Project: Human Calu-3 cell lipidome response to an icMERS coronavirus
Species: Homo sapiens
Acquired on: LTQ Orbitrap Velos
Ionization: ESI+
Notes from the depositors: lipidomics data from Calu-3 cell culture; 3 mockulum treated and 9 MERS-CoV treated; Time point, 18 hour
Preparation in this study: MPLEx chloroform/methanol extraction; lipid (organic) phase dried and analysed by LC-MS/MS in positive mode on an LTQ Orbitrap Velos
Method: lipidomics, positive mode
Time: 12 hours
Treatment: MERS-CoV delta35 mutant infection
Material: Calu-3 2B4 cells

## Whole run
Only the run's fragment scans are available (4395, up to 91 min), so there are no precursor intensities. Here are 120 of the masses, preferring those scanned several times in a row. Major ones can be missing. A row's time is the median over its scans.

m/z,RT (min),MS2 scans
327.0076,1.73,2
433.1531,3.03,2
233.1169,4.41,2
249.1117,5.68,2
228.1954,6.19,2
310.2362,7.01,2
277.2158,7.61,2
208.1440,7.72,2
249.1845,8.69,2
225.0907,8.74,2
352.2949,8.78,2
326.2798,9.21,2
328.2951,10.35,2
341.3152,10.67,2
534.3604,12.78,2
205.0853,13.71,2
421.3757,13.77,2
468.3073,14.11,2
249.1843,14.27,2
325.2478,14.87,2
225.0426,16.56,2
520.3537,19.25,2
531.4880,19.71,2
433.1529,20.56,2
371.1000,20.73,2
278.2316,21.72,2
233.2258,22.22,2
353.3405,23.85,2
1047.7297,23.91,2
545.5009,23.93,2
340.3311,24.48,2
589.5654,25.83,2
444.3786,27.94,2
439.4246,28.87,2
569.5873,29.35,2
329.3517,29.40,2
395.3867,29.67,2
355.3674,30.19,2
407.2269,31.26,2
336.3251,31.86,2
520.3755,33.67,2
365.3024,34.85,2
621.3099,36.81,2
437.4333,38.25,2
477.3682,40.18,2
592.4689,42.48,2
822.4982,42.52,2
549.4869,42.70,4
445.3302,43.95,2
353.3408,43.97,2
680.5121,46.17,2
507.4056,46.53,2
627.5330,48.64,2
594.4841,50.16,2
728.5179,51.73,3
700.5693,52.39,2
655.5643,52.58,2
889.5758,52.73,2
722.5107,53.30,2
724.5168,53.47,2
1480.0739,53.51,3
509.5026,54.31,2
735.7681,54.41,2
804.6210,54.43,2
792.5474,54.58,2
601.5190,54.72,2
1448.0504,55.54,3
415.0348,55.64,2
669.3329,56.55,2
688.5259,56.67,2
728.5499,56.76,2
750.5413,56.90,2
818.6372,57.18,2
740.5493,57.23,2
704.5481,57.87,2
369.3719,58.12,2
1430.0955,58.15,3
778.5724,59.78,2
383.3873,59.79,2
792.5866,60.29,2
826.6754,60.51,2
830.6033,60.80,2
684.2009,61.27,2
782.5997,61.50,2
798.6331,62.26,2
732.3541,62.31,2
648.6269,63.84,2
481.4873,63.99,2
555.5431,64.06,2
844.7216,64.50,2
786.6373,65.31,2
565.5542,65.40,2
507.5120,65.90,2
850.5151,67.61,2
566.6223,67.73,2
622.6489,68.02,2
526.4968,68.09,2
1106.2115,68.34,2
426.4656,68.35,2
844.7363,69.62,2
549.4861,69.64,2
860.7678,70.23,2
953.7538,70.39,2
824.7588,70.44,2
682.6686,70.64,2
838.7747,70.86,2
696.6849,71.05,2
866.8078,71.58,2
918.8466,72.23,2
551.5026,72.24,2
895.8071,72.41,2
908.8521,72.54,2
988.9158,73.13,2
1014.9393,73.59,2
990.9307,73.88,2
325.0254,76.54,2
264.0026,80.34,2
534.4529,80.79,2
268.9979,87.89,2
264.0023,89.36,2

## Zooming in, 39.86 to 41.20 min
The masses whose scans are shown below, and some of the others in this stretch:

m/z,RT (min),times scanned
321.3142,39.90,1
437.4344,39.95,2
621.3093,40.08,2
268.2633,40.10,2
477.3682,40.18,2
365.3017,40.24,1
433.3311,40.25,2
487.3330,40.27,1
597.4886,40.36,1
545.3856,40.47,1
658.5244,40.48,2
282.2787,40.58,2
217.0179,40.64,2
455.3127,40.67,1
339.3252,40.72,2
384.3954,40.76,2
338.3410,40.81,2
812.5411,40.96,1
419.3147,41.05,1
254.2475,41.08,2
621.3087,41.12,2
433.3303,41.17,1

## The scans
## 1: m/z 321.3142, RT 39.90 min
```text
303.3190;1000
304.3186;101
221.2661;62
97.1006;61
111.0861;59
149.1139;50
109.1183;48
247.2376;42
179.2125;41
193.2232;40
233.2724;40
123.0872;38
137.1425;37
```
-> Composition C22H41O+; not identified further. A better scan would help confirm this. Some main peaks are unassigned, so the spectrum may be mixed.

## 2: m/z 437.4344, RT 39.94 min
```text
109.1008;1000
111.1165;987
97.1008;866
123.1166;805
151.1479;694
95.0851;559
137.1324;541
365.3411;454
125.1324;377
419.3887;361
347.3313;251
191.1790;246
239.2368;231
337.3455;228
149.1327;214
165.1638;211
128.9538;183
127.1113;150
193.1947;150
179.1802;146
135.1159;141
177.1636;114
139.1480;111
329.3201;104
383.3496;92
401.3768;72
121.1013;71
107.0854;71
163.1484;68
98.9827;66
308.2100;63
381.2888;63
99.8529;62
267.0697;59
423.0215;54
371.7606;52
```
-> Ion C29H57O2+, likely [M+H]+ of C29H56O2; structure open.
Annotated peaks: 95.0851 C7H11+ | 97.1008 C7H13+ | 107.0854 C8H11+ | 109.1008 C8H13+ | 111.1165 C8H15+ | 121.1013 C9H13+ | 123.1166 C9H15+ | 125.1324 C9H17+ | 127.1113 C8H15O+ | 135.1159 C10H15+ | 137.1324 C10H17+ | 139.1480 C10H19+ | 149.1327 C11H17+ | 151.1479 C11H19+ | 163.1484 C12H19+ | 165.1638 C12H21+ | 177.1636 C13H21+ | 191.1790 C14H23+ | 193.1947 C14H25+ | 239.2368 C16H31O+ | 337.3455 C23H45O+ | 365.3411 C24H45O2+ (C5H12 lost)

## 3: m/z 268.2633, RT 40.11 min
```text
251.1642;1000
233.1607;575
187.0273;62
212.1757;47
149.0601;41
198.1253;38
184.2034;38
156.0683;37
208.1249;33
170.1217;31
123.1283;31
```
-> Best ion formula, uncertain: C17H34NO+. A better scan would help confirm this. Some main peaks are unassigned, so the spectrum may be mixed.

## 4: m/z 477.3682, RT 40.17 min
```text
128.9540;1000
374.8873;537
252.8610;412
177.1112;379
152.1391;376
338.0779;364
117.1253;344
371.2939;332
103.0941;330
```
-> Best ion formula, uncertain: C28H49N2O4+. A better scan would help confirm this.

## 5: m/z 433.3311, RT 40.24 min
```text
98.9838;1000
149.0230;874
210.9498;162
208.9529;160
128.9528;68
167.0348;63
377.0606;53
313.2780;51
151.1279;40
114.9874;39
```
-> Best ion formula, uncertain: C27H45O4+.

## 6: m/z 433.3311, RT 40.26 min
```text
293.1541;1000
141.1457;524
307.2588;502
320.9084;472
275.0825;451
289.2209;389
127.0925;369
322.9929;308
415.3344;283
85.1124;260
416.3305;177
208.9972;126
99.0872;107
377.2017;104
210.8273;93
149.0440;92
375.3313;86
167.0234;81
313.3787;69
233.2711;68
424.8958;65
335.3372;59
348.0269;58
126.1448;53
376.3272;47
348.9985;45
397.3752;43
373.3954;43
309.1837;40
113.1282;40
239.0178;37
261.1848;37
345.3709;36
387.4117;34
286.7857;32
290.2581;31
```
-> Best ion formula, uncertain: C27H45O4+. A better scan would help confirm this. Some main peaks are unassigned, so the spectrum may be mixed.

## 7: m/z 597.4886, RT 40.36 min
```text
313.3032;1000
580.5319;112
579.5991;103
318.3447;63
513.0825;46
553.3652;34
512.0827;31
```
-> Best ion formula, uncertain: C39H65O4+. A better scan would help confirm this. Some main peaks are unassigned, so the spectrum may be mixed.

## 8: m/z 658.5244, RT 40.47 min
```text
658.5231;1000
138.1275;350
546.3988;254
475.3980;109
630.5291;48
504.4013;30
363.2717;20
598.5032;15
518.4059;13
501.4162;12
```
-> Ranked ion formulas (unconfirmed): C37H72NO8+ 0.66. If right, neutral C37H71NO8, [M+H]+. Assuming C37H72NO8+: fragment formulas: 630.5291 C36H72NO7+, 598.5032 C35H68NO6+, 546.3988 C29H56NO8+, 475.3980 C27H55O6+, 138.1275 C9H16N+. Losses from the precursor: CO to 630.5291.

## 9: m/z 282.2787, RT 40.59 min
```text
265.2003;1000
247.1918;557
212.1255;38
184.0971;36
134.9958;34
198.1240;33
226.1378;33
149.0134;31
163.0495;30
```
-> Best ion formula, uncertain: C18H36NO+. A better scan would help confirm this. Some main peaks are unassigned, so the spectrum may be mixed.

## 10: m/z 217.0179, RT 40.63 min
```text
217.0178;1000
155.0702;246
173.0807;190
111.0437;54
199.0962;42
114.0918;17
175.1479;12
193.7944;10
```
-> Low-mass fragments fit 111.0437 C6H7O2+.

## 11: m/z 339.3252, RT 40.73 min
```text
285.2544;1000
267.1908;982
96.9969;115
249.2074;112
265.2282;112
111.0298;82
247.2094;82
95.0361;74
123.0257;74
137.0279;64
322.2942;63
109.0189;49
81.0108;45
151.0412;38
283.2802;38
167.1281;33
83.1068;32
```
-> Composition C22H43O2+; not identified further. A better scan would help confirm this. Some main peaks are unassigned, so the spectrum may be mixed.

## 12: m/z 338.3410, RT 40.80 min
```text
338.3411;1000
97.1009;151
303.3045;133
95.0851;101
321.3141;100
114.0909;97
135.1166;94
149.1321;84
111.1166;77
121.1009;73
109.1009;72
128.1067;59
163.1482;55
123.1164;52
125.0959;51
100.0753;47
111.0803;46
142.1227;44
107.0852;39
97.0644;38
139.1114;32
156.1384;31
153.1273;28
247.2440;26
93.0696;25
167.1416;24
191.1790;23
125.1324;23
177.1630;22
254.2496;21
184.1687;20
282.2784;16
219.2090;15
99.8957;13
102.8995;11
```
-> Ion C22H44NO+, likely [M+H]+ of C22H43NO; structure open. Likely class: Fatty Acyls.
Annotated peaks: 93.0696 C7H9+ | 95.0851 C7H11+ | 97.0644 C6H9O+ | 97.1009 C7H13+ | 100.0753 C5H10NO+ | 107.0852 C8H11+ | 109.1009 C8H13+ | 111.0803 C7H11O+ | 111.1166 C8H15+ | 114.0909 C6H12NO+ | 121.1009 C9H13+ | 123.1164 C9H15+ | 125.0959 C8H13O+ | 125.1324 C9H17+ | 128.1067 C7H14NO+ | 135.1166 C10H15+ | 139.1114 C9H15O+ | 142.1227 C8H16NO+ | 149.1321 C11H17+ | 153.1273 C10H17O+ | 156.1384 C9H18NO+ | 163.1482 C12H19+ | 177.1630 C13H21+ | 184.1687 C11H22NO+ | 282.2784 C18H36NO+ (C4H8 lost) | 303.3045 C22H39+ (H2O + NH3 lost) | 321.3141 C22H41O+ (NH3 lost) | 338.3411 precursor

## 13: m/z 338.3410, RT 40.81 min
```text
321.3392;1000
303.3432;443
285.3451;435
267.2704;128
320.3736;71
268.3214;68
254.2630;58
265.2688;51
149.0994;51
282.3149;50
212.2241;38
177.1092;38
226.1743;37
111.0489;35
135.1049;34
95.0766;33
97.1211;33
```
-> Best ion formula, uncertain: C22H44NO+.

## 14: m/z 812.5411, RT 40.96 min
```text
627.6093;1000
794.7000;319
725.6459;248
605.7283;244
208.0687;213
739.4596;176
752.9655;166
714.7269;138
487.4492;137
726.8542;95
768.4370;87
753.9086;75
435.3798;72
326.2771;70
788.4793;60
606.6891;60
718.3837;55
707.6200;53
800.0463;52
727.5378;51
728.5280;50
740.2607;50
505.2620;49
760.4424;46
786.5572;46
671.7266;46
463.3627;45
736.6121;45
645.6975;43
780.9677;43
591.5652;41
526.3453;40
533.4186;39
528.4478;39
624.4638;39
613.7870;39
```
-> Best ion formula, uncertain: C44H79NO10P+.

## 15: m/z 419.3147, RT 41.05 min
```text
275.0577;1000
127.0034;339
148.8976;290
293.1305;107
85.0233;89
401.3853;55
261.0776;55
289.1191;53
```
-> Composition C26H43O4+; not identified further. A better scan would help confirm this. Some main peaks are unassigned, so the spectrum may be mixed.

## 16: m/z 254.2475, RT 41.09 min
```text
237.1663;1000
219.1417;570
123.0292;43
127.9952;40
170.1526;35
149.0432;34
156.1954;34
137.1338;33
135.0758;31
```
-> Composition C16H32NO+; not identified further. A better scan would help confirm this. Some main peaks are unassigned, so the spectrum may be mixed.

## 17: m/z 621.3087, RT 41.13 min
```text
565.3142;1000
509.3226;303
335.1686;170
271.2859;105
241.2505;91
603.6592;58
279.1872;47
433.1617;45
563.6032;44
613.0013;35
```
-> Composition C33H51O7P2+; not identified further. A better scan would help confirm this. Some main peaks are unassigned, so the spectrum may be mixed.

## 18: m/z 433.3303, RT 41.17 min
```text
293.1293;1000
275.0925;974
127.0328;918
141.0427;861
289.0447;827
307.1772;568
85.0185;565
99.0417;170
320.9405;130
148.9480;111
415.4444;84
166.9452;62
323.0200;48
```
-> Best ion formula, uncertain: C27H45O4+. A better scan would help confirm this. Some main peaks are unassigned, so the spectrum may be mixed.

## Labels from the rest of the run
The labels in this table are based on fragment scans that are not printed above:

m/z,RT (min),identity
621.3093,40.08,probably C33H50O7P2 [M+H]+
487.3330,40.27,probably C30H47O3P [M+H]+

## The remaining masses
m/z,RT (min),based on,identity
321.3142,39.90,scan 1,probably C22H41O+ (the spectrum may be mixed)
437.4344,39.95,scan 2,probably C29H56O2 [M+H]+
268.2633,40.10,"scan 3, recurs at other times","tentatively C17H34NO+ (the spectrum may be mixed) (perhaps background, or a peak's tail)"
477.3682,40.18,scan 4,tentatively C28H49N2O4+
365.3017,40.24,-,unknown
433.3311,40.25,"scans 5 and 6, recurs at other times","tentatively C27H45O4+ (perhaps background, or a peak's tail)"
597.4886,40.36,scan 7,tentatively C39H65O4+ (the spectrum may be mixed)
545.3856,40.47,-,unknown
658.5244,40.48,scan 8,unknown
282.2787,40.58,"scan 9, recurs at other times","tentatively C18H36NO+ (the spectrum may be mixed) (perhaps background, or a peak's tail)"
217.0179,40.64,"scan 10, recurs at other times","unknown (perhaps background, or a peak's tail)"
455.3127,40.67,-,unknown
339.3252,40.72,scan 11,probably C22H43O2+ (the spectrum may be mixed)
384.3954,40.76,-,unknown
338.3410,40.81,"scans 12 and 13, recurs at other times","probably C22H43NO [M+H]+ (perhaps background, or a peak's tail)"
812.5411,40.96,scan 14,tentatively C44H79NO10P+
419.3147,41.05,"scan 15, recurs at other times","probably C26H43O4+ (the spectrum may be mixed) (perhaps background, or a peak's tail)"
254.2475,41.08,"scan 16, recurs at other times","probably C16H32NO+ (the spectrum may be mixed) (perhaps background, or a peak's tail)"
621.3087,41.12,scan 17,probably C33H51O7P2+ (the spectrum may be mixed)
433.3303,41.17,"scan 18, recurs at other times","tentatively C27H45O4+ (the spectrum may be mixed) (perhaps background, or a peak's tail)"